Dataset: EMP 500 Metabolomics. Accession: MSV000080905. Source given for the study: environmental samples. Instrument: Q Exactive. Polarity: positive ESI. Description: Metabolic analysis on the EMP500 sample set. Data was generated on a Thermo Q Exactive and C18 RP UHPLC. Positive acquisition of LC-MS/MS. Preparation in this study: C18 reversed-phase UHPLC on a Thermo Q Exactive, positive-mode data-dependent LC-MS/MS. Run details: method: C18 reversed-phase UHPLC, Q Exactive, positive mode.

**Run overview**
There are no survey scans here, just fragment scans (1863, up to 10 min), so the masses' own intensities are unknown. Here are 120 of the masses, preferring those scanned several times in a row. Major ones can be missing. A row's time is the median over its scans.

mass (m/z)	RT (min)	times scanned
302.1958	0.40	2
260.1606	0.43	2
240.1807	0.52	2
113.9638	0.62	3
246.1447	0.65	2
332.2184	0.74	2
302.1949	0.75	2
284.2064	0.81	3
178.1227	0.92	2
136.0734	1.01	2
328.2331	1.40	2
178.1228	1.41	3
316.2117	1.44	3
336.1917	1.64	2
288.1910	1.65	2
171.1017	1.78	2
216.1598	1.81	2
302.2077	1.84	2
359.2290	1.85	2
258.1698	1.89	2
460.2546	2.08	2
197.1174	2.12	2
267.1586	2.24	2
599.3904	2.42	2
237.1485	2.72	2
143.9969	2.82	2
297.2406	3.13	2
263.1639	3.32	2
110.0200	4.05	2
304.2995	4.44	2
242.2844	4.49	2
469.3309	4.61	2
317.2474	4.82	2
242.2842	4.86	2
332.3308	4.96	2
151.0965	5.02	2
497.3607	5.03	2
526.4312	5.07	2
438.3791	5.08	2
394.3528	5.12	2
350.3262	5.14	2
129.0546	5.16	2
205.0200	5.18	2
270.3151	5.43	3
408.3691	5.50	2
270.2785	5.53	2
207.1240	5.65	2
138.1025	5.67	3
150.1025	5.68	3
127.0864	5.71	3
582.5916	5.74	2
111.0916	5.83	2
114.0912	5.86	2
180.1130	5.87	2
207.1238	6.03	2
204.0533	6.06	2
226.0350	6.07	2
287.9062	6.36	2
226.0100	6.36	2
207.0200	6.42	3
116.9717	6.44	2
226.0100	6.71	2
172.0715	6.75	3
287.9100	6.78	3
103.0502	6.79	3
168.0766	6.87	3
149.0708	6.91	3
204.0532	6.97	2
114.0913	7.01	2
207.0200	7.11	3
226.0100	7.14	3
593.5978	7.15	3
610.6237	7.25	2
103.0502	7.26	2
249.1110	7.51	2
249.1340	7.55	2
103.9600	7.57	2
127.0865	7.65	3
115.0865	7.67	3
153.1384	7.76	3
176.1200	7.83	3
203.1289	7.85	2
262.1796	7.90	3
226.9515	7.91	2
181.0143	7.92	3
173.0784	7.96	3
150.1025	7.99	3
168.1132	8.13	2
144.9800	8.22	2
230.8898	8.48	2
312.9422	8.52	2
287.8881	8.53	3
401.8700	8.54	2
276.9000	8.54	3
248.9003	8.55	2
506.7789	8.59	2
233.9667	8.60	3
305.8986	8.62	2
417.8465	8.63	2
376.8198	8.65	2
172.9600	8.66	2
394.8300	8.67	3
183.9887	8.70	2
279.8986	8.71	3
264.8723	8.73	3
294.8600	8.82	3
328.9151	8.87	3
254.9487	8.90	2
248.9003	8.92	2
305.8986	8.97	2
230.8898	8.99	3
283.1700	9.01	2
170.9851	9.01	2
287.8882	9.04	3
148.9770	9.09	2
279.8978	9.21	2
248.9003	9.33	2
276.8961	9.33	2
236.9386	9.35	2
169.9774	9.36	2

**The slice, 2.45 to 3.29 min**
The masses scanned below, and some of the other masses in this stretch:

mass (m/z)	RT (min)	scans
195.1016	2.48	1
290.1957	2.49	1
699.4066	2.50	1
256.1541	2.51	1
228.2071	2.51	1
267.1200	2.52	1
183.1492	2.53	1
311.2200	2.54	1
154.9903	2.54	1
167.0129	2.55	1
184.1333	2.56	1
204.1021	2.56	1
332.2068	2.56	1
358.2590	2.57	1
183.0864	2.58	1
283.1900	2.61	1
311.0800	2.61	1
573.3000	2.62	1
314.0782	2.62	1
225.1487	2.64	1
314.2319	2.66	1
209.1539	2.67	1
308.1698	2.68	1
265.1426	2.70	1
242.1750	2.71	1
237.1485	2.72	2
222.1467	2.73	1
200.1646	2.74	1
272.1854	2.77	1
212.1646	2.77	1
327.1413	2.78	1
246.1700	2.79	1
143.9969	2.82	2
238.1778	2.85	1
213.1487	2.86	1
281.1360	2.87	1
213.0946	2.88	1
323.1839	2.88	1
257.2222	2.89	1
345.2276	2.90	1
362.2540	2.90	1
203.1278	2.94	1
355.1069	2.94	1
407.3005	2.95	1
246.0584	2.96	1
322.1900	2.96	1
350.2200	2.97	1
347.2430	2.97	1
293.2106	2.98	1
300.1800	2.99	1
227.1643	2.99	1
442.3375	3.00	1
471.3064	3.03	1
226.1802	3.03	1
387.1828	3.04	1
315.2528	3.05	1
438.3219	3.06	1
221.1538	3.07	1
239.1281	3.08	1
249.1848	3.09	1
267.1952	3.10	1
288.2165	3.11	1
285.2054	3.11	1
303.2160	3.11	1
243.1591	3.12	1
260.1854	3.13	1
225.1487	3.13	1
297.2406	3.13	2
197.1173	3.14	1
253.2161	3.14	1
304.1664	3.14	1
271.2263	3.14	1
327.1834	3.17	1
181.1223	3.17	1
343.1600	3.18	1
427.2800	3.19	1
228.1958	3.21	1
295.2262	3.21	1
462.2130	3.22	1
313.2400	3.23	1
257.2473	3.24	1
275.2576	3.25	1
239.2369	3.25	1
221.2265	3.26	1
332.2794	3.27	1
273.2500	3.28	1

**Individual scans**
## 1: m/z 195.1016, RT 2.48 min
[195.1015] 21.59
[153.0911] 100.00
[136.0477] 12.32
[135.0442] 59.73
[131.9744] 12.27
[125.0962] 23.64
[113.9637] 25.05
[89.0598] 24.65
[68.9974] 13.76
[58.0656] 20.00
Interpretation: C11H15O3+; most likely C11H14O3 as [M+H]+. No structure assigned. Confidence 0.79.
Peak formulas, by exact mass: 68.9974 C3HO2+ (loss of C8H14O) | 125.0962 C8H13O+ (loss of C3H2O2) | 135.0442 C8H7O2+ (loss of C3H8O) | 153.0911 C9H13O2+ (loss of C2H2O) | 195.1015 C11H15O3+ (precursor)

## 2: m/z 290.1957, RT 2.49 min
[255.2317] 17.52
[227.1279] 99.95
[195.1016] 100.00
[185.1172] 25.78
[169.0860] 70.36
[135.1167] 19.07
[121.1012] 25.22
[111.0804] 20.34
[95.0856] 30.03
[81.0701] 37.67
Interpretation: Best ion formula, uncertain: C14H28NO5+. Confidence 0.56.
Peak formulas, by exact mass: 81.0701 C6H9+ | 95.0856 C7H11+ (loss of C7H17NO5) | 111.0804 C7H11O+ (loss of C7H17NO4) | 121.1012 C9H13+ | 135.1167 C10H15+ | 185.1172 C10H17O3+ (loss of C4H11NO2) | 195.1016 C11H15O3+ | 227.1279 C12H19O4+

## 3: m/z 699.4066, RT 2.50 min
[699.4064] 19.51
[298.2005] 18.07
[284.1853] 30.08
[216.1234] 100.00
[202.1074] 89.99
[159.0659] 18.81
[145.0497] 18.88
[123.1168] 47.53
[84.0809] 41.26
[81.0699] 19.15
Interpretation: Low-mass fragments fit 123.1168 C9H15+, 84.0809 C5H10N+, 81.0699 C6H9+. Often a marker: 84.0809 (lysine or pipecolate immonium); isomers are possible. No formula scored well. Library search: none.

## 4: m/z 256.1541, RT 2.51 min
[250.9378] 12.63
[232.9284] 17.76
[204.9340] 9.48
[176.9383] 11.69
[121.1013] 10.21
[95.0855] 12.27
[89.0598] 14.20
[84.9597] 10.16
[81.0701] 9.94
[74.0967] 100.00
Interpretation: Composition C13H22NO4+; not identified further. This scan alone may not settle the call. Confidence 0.95.
Peak formulas, by exact mass: 81.0701 C6H9+ (loss of C7H13NO4) | 89.0598 C4H9O2+ (loss of C9H13NO2) | 95.0855 C7H11+ (loss of C6H11NO4) | 121.1013 C9H13+ (loss of C4H9NO4)

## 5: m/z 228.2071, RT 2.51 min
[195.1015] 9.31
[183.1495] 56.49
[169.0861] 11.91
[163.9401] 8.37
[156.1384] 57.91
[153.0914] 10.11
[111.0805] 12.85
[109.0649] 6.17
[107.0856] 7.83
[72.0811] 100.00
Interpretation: Best ion formula, uncertain: C12H26N3O+. Confidence 0.58.
Peak formulas, by exact mass: 72.0811 C4H10N+ (loss of C8H16N2O) | 107.0856 C8H11+ | 109.0649 C7H9O+ | 111.0805 C7H11O+ (loss of C5H15N3) | 156.1384 C9H18NO+ (loss of C3H8N2) | 183.1495 C10H19N2O+ (loss of C2H7N)

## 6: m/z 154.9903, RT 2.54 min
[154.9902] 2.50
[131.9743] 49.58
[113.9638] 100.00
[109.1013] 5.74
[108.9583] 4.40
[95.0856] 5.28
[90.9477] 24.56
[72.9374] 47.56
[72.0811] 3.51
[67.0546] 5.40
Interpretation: Reads as inorganic or metal-containing ion. Confidence 0.80.

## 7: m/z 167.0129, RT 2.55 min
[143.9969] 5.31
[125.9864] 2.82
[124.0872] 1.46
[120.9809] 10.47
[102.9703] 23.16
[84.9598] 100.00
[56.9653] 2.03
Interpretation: Reads as calcium adduct ion (CaC5H7N2O2+). Confidence 0.89.

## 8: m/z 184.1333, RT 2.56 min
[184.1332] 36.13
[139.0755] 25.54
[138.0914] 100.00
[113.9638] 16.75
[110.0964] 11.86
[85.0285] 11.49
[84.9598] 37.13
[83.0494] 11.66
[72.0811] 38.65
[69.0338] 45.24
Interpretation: C10H18NO2+; most likely C10H17NO2 as [M+H]+. No structure assigned. Confidence 0.86.
Peak formulas, by exact mass: 69.0338 C4H5O+ (loss of C6H13NO) | 72.0811 C4H10N+ (loss of C6H8O2) | 83.0494 C5H7O+ (loss of C5H11NO) | 85.0285 C4H5O2+ (loss of C6H13N) | 110.0964 C7H12N+ (loss of C3H6O2) | 138.0914 C8H12NO+ (loss of C2H6O) | 139.0755 C8H11O2+ (loss of C2H7N) | 184.1332 C10H18NO2+ (precursor)
Possible structures for C10H17NO2 [M+H]+ (probability): ethyl (E)-3-pyrrolidin-1-ylbut-2-enoate, CCOC(=O)C=C(C)N1CCCC1, p=15% | other, p=85%

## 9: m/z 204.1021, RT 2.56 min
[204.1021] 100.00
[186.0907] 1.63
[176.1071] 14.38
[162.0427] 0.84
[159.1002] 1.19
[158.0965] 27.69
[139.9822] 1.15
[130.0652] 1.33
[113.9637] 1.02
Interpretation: Composition C12H14NO2+; not identified further. Confidence 0.99.
Peak formulas, by exact mass: 130.0652 C9H8N+ (loss of C3H6O2) | 158.0965 C11H12N+ (loss of CH2O2) | 176.1071 C11H14NO+ (loss of CO) | 186.0907 C12H12NO+ (loss of H2O) | 204.1021 C12H14NO2+ (precursor)

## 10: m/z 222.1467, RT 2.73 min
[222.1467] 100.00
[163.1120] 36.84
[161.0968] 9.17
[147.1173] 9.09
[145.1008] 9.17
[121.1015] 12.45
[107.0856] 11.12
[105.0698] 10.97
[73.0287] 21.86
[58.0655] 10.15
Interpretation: Composition C11H21NNaO2+; not identified further. Another ion of the same compound would help confirm this. Confidence 0.90.
Peak formulas, by exact mass: 58.0655 C3H8N+ (loss of C8H13NaO2) | 73.0287 C3H5O2+ (loss of C8H16NNa) | 105.0698 C8H9+ | 107.0856 C8H11+ | 121.1015 C9H13+ | 145.1008 C11H13+ | 147.1173 C11H15+ | 163.1120 C11H15O+ | 222.1467 C11H21NNaO2+ (precursor)

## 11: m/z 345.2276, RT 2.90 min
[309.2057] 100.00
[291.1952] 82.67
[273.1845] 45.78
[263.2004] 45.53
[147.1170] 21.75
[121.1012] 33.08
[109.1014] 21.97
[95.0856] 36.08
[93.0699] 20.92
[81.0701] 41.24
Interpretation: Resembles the [M+H-H2O]+ spectrum of FA 18:2;O3 (m/z 311.2217); the precursor differs by +H2O2. Ion formula C18H33O6+. The scaffold is a hypothesis.
Peak formulas, by exact mass: 81.0701 C6H9+ | 93.0699 C7H9+ | 95.0856 C7H11+ | 109.1014 C8H13+ | 121.1012 C9H13+ | 147.1170 C11H15+ | 263.2004 C17H27O2+ | 273.1845 C18H25O2+ | 291.1952 C18H27O3+ (loss of 3 H2O) | 309.2057 C18H29O4+ (loss of 2 H2O)

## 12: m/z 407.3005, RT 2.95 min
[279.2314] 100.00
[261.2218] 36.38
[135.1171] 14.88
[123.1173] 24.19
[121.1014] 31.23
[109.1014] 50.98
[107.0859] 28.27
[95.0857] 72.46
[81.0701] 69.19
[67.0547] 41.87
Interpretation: C21H43O7+; most likely C21H42O7 as [M+H]+. No structure assigned. Confidence 0.96. Class: Fatty Acyls.
Peak formulas, by exact mass: 67.0547 C5H7+ | 81.0701 C6H9+ | 95.0857 C7H11+ | 107.0859 C8H11+ | 109.1014 C8H13+ | 121.1014 C9H13+ | 123.1173 C9H15+ | 135.1171 C10H15+ | 261.2218 C18H29O+ | 279.2314 C18H31O2+

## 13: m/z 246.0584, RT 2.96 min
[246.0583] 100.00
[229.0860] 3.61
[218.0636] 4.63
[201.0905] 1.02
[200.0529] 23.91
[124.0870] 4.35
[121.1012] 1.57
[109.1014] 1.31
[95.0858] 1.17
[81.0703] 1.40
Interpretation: C13H12NO2S+; most likely C13H11NO2S as [M+H]+. No structure assigned. Confidence 0.73.
Peak formulas, by exact mass: 200.0529 C12H10NS+ (loss of CH2O2) | 218.0636 C12H12NOS+ (loss of CO) | 246.0583 C13H12NO2S+ (precursor)

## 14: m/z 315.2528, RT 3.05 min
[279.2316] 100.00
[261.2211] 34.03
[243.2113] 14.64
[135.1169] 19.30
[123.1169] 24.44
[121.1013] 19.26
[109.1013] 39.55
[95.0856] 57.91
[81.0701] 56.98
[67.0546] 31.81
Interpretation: C18H35O4+; most likely C18H34O4 as [M+H]+. No structure assigned. Confidence 0.81.
Peak formulas, by exact mass: 67.0546 C5H7+ | 81.0701 C6H9+ | 95.0856 C7H11+ | 109.1013 C8H13+ | 121.1013 C9H13+ | 123.1169 C9H15+ (loss of C9H20O4) | 135.1169 C10H15+ | 243.2113 C18H27+ | 261.2211 C18H29O+ (loss of 3 H2O) | 279.2316 C18H31O2+ (loss of 2 H2O)
Possible structures for C18H34O4 [M+H]+ (probability): 18-hydroxy-(9,10)-epoxy-octadecanoate, O=C(O)CCCCCCCC1OC1CCCCCCCCO, p=10% | other, p=90%

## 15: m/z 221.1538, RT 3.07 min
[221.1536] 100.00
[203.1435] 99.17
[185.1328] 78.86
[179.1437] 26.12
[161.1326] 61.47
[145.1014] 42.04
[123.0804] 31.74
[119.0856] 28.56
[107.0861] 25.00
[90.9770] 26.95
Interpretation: C14H21O2+; most likely C14H20O2 as [M+H]+. No structure assigned. Confidence 0.84.
Peak formulas, by exact mass: 107.0861 C8H11+ (loss of C6H10O2) | 119.0856 C9H11+ (loss of C5H10O2) | 123.0804 C8H11O+ (loss of C6H10O) | 145.1014 C11H13+ (loss of C3H8O2) | 161.1326 C12H17+ (loss of C2H4O2) | 179.1437 C12H19O+ (loss of C2H2O) | 185.1328 C14H17+ (loss of 2 H2O) | 203.1435 C14H19O+ (loss of H2O) | 221.1536 C14H21O2+ (precursor)

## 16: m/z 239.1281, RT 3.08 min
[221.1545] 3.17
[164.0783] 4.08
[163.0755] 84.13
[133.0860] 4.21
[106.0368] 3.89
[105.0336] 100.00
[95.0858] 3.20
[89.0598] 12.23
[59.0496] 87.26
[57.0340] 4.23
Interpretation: C13H19O4+; most likely C13H18O4 as [M+H]+. No structure assigned. Confidence 0.98.
Peak formulas, by exact mass: 57.0340 C3H5O+ (loss of C10H14O3) | 59.0496 C3H7O+ (loss of C10H12O3) | 89.0598 C4H9O2+ (loss of C9H10O2) | 105.0336 C7H5O+ (loss of C6H14O3) | 133.0860 C6H13O3+ (loss of C7H6O) | 163.0755 C10H11O2+ (loss of C3H8O2)
Possible structures for C13H18O4 [M+H]+ (probability): 2-[2-(2-methoxyethoxy)ethoxy]-1-phenylethanone, COCCOCCOCC(=O)c1ccccc1, p=14% | 1-(2-hydroxypropoxy)propan-2-yl benzoate, CC(O)COCC(C)OC(=O)c1ccccc1, p=9% | other, p=77%

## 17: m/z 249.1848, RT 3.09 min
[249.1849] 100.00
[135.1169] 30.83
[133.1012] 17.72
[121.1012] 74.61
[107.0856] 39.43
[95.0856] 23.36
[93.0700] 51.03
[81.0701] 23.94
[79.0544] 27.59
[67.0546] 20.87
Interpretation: Composition C16H25O2+; not identified further. Confidence 1.00.
Peak formulas, by exact mass: 67.0546 C5H7+ (loss of C11H18O2) | 79.0544 C6H7+ (loss of C10H18O2) | 81.0701 C6H9+ (loss of C10H16O2) | 93.0700 C7H9+ (loss of C9H16O2) | 95.0856 C7H11+ (loss of C9H14O2) | 107.0856 C8H11+ (loss of C8H14O2) | 121.1012 C9H13+ (loss of C7H12O2) | 133.1012 C10H13+ (loss of C6H12O2) | 135.1169 C10H15+ (loss of C6H10O2) | 249.1849 C16H25O2+ (precursor)

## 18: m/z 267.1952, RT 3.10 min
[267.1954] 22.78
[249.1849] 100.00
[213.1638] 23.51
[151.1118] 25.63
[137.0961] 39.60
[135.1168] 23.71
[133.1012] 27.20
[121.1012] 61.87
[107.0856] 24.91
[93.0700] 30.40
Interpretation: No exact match. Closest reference: FA 18:2;O3 ([M+H-2H2O]+ 293.2111), shifted by -26.0157 (-C2H2). That gives C16H27O3+. Treat the relationship as a lead only.
Peak formulas, by exact mass: 93.0700 C7H9+ (loss of C9H18O3) | 107.0856 C8H11+ (loss of C8H16O3) | 121.1012 C9H13+ (loss of C7H14O3) | 133.1012 C10H13+ (loss of C6H14O3) | 135.1168 C10H15+ (loss of C6H12O3) | 137.0961 C9H13O+ (loss of C7H14O2) | 151.1118 C10H15O+ (loss of C6H12O2) | 213.1638 C16H21+ (loss of 3 H2O) | 249.1849 C16H25O2+ (loss of H2O) | 267.1954 C16H27O3+ (precursor)

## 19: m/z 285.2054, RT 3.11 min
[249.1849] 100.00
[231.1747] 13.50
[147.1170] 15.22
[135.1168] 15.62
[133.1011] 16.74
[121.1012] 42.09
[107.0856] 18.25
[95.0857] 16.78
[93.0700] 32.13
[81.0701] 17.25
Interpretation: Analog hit: FA 18:2;O3 | [M+H-H2O]+ | delta -26.0157 | -C2H2. Ion formula C16H29O4+. Treat the relationship as a lead only.
Peak formulas, by exact mass: 81.0701 C6H9+ | 93.0700 C7H9+ (loss of C9H20O4) | 95.0857 C7H11+ (loss of C9H18O4) | 107.0856 C8H11+ (loss of C8H18O4) | 121.1012 C9H13+ (loss of C7H16O4) | 133.1011 C10H13+ | 135.1168 C10H15+ (loss of C6H14O4) | 147.1170 C11H15+ | 231.1747 C16H23O+ (loss of 3 H2O) | 249.1849 C16H25O2+ (loss of 2 H2O)

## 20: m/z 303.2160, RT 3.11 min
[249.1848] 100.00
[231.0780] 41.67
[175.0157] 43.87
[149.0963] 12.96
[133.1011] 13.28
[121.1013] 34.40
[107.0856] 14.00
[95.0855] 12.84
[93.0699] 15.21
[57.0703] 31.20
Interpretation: C16H31O5+; most likely C16H30O5 as [M+H]+. No structure assigned. Confidence 0.96. Class: Fatty Acyls.
Peak formulas, by exact mass: 57.0703 C4H9+ | 93.0699 C7H9+ | 95.0855 C7H11+ | 107.0856 C8H11+ | 121.1013 C9H13+ | 133.1011 C10H13+ | 149.0963 C10H13O+ | 249.1848 C16H25O2+ (loss of 3 H2O)

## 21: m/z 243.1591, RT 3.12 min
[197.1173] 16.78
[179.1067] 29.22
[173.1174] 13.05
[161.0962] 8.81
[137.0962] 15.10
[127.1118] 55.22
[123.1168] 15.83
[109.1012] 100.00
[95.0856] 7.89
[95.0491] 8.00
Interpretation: C13H23O4+; most likely C13H22O4 as [M+H]+. No structure assigned. Confidence 0.99.
Peak formulas, by exact mass: 95.0491 C6H7O+ (loss of C7H16O3) | 95.0856 C7H11+ (loss of C6H12O4) | 109.1012 C8H13+ (loss of C5H10O4) | 123.1168 C9H15+ (loss of C4H8O4) | 127.1118 C8H15O+ (loss of C5H8O3) | 137.0962 C9H13O+ (loss of C4H10O3) | 161.0962 C11H13O+ | 173.1174 C9H17O3+ (loss of C4H6O) | 179.1067 C11H15O2+ | 197.1173 C11H17O3+ (loss of C2H6O)
Possible structures for C13H22O4 [M+H]+ (probability): CCOC(=O)CC12OC(CCC1C)C(C)(C)O2, p=5% | ethyl 3-methyl-2-(6-oxoheptyl)oxirane-2-carboxylate, CCOC(=O)C1(CCCCCC(C)=O)OC1C, p=3% | other, p=92%

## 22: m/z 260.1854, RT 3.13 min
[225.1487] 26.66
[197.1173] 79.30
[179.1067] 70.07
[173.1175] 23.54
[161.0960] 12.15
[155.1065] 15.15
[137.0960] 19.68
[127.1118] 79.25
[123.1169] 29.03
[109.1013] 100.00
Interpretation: Elutes with scan 21, and together they fit one molecule, C13H22O4, as [M+H]+ there and [M+NH4]+ here. The ion is then C13H26NO4+.
Peak formulas, by exact mass: 109.1013 C8H13+ (loss of C5H13NO4) | 123.1169 C9H15+ (loss of C4H11NO4) | 127.1118 C8H15O+ (loss of C5H11NO3) | 137.0960 C9H13O+ | 155.1065 C9H15O2+ (loss of C4H11NO2) | 161.0960 C11H13O+ | 173.1175 C9H17O3+ (loss of C4H9NO) | 179.1067 C11H15O2+ | 197.1173 C11H17O3+ | 225.1487 C13H21O3+ (loss of H2O + NH3)

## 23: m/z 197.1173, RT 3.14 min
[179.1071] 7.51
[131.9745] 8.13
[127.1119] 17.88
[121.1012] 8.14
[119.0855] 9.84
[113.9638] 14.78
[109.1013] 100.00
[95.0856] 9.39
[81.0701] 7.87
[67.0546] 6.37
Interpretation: Composition C11H17O3+; not identified further. Confidence 1.00.
Peak formulas, by exact mass: 67.0546 C5H7+ (loss of C6H10O3) | 81.0701 C6H9+ (loss of C5H8O3) | 95.0856 C7H11+ (loss of C4H6O3) | 109.1013 C8H13+ (loss of C3H4O3) | 119.0855 C9H11+ (loss of C2H6O3) | 121.1012 C9H13+ (loss of C2H4O3) | 127.1119 C8H15O+ (loss of C3H2O2) | 179.1071 C11H15O2+ (loss of H2O)

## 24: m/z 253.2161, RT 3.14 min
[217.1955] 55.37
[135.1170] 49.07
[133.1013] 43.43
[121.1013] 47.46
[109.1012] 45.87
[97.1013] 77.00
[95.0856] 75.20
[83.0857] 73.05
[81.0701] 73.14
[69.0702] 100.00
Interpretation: Composition C16H29O2+; not identified further. Confidence 1.00.
Peak formulas, by exact mass: 69.0702 C5H9+ (loss of C11H20O2) | 81.0701 C6H9+ (loss of C10H20O2) | 83.0857 C6H11+ (loss of C10H18O2) | 95.0856 C7H11+ (loss of C9H18O2) | 97.1013 C7H13+ (loss of C9H16O2) | 109.1012 C8H13+ (loss of C8H16O2) | 121.1013 C9H13+ (loss of C7H16O2) | 133.1013 C10H13+ | 135.1170 C10H15+ (loss of C6H14O2) | 217.1955 C16H25+ (loss of 2 H2O)

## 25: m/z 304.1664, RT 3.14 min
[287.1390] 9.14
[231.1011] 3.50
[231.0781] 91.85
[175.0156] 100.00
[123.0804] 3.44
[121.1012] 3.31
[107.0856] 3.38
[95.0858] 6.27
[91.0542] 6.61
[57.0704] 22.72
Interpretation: C14H27NO4P+; most likely C14H23O4P as [M+NH4]+. No structure assigned. Confidence 0.94.
Peak formulas, by exact mass: 57.0704 C4H9+ | 91.0542 C7H7+ | 95.0858 C7H11+ | 175.0156 C6H8O4P+ (loss of C8H19N) | 231.0781 C10H16O4P+ (loss of C4H11N)
Possible structures for C14H23O4P [M+NH4]+ (probability): dibutyl phenyl phosphate, CCCCOP(=O)(OCCCC)Oc1ccccc1, p=10% | (2,4-ditert-butylphenyl) dihydrogen phosphate, CC(C)(C)c1ccc(OP(=O)(O)O)c(C(C)(C)C)c1, p=9% | (3,5-ditert-butylphenyl) dihydrogen phosphate, CC(C)(C)c1cc(OP(=O)(O)O)cc(C(C)(C)C)c1, p=5% | other, p=76%

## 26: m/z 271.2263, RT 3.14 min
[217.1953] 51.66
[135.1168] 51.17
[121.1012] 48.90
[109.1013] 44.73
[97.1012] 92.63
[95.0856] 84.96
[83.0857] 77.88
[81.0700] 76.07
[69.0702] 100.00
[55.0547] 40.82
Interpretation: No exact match. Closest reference: FA 16:1 ([M+H]+ 255.2319), shifted by +15.9949 (+O). Formula C16H30O3, [M+H]+. Reads as an extra oxygen (hydroxylated or oxidized form). Treat the relationship as a lead only.
Peak formulas, by exact mass: 55.0547 C4H7+ | 69.0702 C5H9+ | 81.0700 C6H9+ (loss of C10H22O3) | 83.0857 C6H11+ (loss of C10H20O3) | 95.0856 C7H11+ (loss of C9H20O3) | 97.1012 C7H13+ (loss of C9H18O3) | 109.1013 C8H13+ (loss of C8H18O3) | 121.1012 C9H13+ | 135.1168 C10H15+

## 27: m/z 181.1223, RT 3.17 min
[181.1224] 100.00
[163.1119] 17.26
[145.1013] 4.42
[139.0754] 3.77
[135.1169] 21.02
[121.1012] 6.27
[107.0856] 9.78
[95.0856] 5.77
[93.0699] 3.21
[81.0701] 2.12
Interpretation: Neutral formula C11H16O2 ([M+H]+); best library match Dihydroactinidiolide, SMILES CC1(C)CCCC2(C)OC(=O)C=C12. (Organoheterocyclic compounds / Benzofurans).
Peak formulas, by exact mass: 81.0701 C6H9+ (loss of C5H8O2) | 93.0699 C7H9+ (loss of C4H8O2) | 95.0856 C7H11+ (loss of C4H6O2) | 107.0856 C8H11+ (loss of C3H6O2) | 121.1012 C9H13+ (loss of C2H4O2) | 135.1169 C10H15+ (loss of CH2O2) | 139.0754 C8H11O2+ (loss of C3H6) | 145.1013 C11H13+ (loss of 2 H2O) | 163.1119 C11H15O+ (loss of H2O) | 181.1224 C11H17O2+ (precursor)

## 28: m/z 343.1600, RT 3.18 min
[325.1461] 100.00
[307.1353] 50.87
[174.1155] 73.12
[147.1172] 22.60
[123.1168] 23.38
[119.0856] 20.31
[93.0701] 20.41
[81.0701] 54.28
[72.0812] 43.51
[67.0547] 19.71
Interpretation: Low-mass fragments fit 123.1168 C9H15+, 119.0856 C9H11+, 93.0701 C7H9+, 81.0701 C6H9+, 72.0812 C4H10N+, 67.0547 C5H7+. No formula scored well. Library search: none.

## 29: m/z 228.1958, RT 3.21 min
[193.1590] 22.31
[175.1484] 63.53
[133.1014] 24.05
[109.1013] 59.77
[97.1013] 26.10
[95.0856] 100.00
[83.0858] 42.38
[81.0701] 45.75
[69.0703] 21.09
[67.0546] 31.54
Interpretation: Composition C13H26NO2+; not identified further. Confidence 1.00. Class: Fatty Acyls.
Peak formulas, by exact mass: 67.0546 C5H7+ (loss of C8H19NO2) | 69.0703 C5H9+ (loss of C8H17NO2) | 81.0701 C6H9+ (loss of C7H17NO2) | 83.0858 C6H11+ (loss of C7H15NO2) | 95.0856 C7H11+ (loss of C6H15NO2) | 97.1013 C7H13+ (loss of C6H13NO2) | 109.1013 C8H13+ (loss of C5H13NO2) | 133.1014 C10H13+ | 175.1484 C13H19+ (loss of 2 H2O + NH3) | 193.1590 C13H21O+ (loss of H2O + NH3)

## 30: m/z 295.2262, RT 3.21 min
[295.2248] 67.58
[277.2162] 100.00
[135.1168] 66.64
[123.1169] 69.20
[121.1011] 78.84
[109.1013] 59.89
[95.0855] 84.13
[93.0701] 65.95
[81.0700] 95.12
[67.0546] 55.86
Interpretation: Composition C18H31O3+; not identified further. Confidence 1.00.
Peak formulas, by exact mass: 67.0546 C5H7+ | 81.0700 C6H9+ | 93.0701 C7H9+ | 95.0855 C7H11+ | 109.1013 C8H13+ (loss of C10H18O3) | 121.1011 C9H13+ (loss of C9H18O3) | 123.1169 C9H15+ (loss of C9H16O3) | 135.1168 C10H15+ (loss of C8H16O3) | 277.2162 C18H29O2+ (loss of H2O) | 295.2248 C18H31O3+ (precursor)

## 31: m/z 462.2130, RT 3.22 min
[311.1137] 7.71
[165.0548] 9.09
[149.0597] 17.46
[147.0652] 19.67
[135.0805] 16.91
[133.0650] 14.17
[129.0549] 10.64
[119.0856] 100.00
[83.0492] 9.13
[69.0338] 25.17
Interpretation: C24H32NO8+; most likely C24H28O8 as [M+NH4]+. No structure assigned. Confidence 0.98.
Peak formulas, by exact mass: 69.0338 C4H5O+ | 83.0492 C5H7O+ | 119.0856 C9H11+ | 129.0549 C6H9O3+ | 133.0650 C9H9O+ | 135.0805 C9H11O+ | 147.0652 C6H11O4+ | 149.0597 C9H9O2+ | 165.0548 C9H9O3+ | 311.1137 C15H19O7+ (loss of C9H13NO)

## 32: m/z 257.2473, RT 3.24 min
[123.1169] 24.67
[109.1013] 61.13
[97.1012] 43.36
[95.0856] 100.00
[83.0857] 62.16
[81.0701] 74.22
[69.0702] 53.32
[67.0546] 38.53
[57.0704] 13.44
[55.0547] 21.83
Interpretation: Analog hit: FA 16:1 | [M+H]+ | delta +2.0157 | +H2. That gives C16H32O2 ([M+H]+). Suggests two more hydrogens (a reduced form). The scaffold is a hypothesis.
Peak formulas, by exact mass: 55.0547 C4H7+ | 57.0704 C4H9+ | 67.0546 C5H7+ | 69.0702 C5H9+ (loss of C11H24O2) | 81.0701 C6H9+ | 83.0857 C6H11+ (loss of C10H22O2) | 95.0856 C7H11+ | 97.1012 C7H13+ (loss of C9H20O2) | 109.1013 C8H13+ | 123.1169 C9H15+

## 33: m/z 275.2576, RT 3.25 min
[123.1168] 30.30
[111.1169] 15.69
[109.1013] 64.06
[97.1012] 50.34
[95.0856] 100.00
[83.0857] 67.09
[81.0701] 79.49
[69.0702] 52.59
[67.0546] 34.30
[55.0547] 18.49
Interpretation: C16H35O3+; most likely C16H34O3 as [M+H]+. No structure assigned. Confidence 0.95.
Peak formulas, by exact mass: 55.0547 C4H7+ | 67.0546 C5H7+ | 69.0702 C5H9+ | 81.0701 C6H9+ | 83.0857 C6H11+ | 95.0856 C7H11+ | 97.1012 C7H13+ | 109.1013 C8H13+ | 111.1169 C8H15+ | 123.1168 C9H15+

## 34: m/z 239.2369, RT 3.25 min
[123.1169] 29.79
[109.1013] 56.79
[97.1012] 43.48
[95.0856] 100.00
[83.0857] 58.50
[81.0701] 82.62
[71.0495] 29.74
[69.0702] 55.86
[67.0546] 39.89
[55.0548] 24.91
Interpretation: Elutes with scan 32, and the two masses fit one molecule, C16H32O2, as [M+H]+ there and [M+H-H2O]+ here. The ion is then C16H31O+.
Peak formulas, by exact mass: 55.0548 C4H7+ (loss of C12H24O) | 67.0546 C5H7+ (loss of C11H24O) | 69.0702 C5H9+ (loss of C11H22O) | 71.0495 C4H7O+ (loss of C12H24) | 81.0701 C6H9+ (loss of C10H22O) | 83.0857 C6H11+ (loss of C10H20O) | 95.0856 C7H11+ (loss of C9H20O) | 97.1012 C7H13+ (loss of C9H18O) | 109.1013 C8H13+ (loss of C8H18O) | 123.1169 C9H15+ (loss of C7H16O)

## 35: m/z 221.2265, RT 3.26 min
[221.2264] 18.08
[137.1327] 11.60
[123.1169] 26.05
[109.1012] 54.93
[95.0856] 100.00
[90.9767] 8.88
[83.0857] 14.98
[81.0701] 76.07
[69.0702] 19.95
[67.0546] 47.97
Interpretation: Appears at about the same time as scan 32, and the two masses fit one molecule, C16H32O2, as [M+H]+ there and [M+H-2H2O]+ here. The ion is then C16H29+.
Peak formulas, by exact mass: 67.0546 C5H7+ (loss of C11H22) | 69.0702 C5H9+ (loss of C11H20) | 81.0701 C6H9+ (loss of C10H20) | 83.0857 C6H11+ (loss of C10H18) | 95.0856 C7H11+ (loss of C9H18) | 109.1012 C8H13+ (loss of C8H16) | 123.1169 C9H15+ (loss of C7H14) | 137.1327 C10H17+ (loss of C6H12) | 221.2264 C16H29+ (precursor)

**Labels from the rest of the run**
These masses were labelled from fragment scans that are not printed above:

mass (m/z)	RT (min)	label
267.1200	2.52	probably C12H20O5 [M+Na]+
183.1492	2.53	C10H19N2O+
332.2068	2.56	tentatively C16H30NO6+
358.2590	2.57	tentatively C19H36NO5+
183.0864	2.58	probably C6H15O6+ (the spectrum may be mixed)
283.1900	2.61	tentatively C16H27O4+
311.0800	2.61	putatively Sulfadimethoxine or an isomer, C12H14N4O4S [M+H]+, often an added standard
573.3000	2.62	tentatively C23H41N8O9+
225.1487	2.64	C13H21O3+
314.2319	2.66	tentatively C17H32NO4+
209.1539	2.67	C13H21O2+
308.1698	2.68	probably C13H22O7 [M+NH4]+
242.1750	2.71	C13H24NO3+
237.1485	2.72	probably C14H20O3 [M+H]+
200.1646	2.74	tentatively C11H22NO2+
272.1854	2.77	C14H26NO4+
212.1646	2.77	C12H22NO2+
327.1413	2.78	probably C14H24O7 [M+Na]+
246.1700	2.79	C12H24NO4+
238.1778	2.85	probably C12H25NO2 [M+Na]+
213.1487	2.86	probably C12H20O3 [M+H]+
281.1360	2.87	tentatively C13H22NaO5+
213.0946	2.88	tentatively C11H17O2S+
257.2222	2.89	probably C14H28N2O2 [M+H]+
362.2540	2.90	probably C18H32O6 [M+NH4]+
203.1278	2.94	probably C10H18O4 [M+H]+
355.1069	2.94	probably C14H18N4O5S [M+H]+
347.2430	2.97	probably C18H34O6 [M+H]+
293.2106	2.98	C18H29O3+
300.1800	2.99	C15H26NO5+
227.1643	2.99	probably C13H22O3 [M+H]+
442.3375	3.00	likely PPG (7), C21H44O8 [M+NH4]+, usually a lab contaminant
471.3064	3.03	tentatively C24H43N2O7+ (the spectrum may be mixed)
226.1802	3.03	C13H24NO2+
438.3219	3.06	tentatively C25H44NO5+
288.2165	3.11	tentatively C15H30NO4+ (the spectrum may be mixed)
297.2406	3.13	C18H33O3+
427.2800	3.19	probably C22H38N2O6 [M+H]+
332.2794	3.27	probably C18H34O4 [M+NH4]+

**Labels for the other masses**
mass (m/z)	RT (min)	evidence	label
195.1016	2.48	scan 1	probably C11H14O3 [M+H]+
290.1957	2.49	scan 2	tentatively C14H28NO5+
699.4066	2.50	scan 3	unknown
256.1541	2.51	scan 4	probably C13H22NO4+
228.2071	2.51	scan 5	tentatively C12H26N3O+
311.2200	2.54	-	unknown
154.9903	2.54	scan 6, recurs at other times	probably an inorganic or metal-containing ion (perhaps background, or a peak's tail)
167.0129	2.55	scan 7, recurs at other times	probably a calcium adduct ion (perhaps background, or a peak's tail)
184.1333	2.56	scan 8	probably C10H17NO2 [M+H]+
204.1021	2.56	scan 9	C12H14NO2+
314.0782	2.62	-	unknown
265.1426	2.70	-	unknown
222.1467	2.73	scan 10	probably C11H21NNaO2+
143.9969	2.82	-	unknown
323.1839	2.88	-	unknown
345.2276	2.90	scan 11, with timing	probably [M+H]+ of the molecule that gives 362.2540 (C18H32O6)
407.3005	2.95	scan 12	probably C21H42O7 [M+H]+
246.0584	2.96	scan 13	probably C13H11NO2S [M+H]+
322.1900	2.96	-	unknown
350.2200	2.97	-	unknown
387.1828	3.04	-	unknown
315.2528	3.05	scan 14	probably C18H34O4 [M+H]+
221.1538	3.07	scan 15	probably C14H20O2 [M+H]+
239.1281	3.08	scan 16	probably C13H18O4 [M+H]+
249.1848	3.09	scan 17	C16H25O2+
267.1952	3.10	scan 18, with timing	probably [M+H-2H2O]+ of the molecule that gives 303.2160 (C16H30O5)
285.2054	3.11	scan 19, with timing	probably [M+H-H2O]+ of the molecule that gives 303.2160 (C16H30O5)
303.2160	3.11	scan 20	probably C16H30O5 [M+H]+
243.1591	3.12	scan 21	probably C13H22O4 [M+H]+
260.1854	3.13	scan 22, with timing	probably [M+NH4]+ of the molecule that gives 243.1591 (C13H22O4)
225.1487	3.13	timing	probably [M+H-H2O]+ of the molecule that gives 243.1591 (C13H22O4)
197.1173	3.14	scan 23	C11H17O3+
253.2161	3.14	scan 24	C16H29O2+
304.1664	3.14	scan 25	probably C14H23O4P [M+NH4]+
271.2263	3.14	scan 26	probably C16H30O3 [M+H]+
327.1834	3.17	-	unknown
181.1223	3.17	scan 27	putatively Dihydroactinidiolide, C11H16O2 [M+H]+
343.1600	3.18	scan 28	unknown
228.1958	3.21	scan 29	C13H26NO2+
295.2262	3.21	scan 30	C18H31O3+
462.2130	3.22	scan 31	probably C24H28O8 [M+NH4]+
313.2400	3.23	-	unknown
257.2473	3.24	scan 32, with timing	probably [M+H-H2O]+ of the molecule that gives 275.2576 (C16H34O3)
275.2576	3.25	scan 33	probably C16H34O3 [M+H]+
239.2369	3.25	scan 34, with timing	probably [M+H-2H2O]+ of the molecule that gives 275.2576 (C16H34O3)
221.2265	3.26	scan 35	C16H29+
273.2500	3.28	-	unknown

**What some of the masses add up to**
- At 2.90 min, 2 masses probably come from one molecule, C18H32O6: 362.2540 [M+NH4]+ and 345.2276 [M+H]+.
- At 3.11 min, 3 masses probably come from one molecule, C16H30O5: 303.2160 [M+H]+, 285.2054 [M+H-H2O]+ and 267.1952 [M+H-2H2O]+.
- At 3.12 min, 3 masses probably come from one molecule, C13H22O4: 243.1591 [M+H]+, 260.1854 [M+NH4]+ and 225.1487 [M+H-H2O]+.
- At 3.25 min, 3 masses probably come from one molecule, C16H34O3: 275.2576 [M+H]+, 257.2473 [M+H-H2O]+ and 239.2369 [M+H-2H2O]+.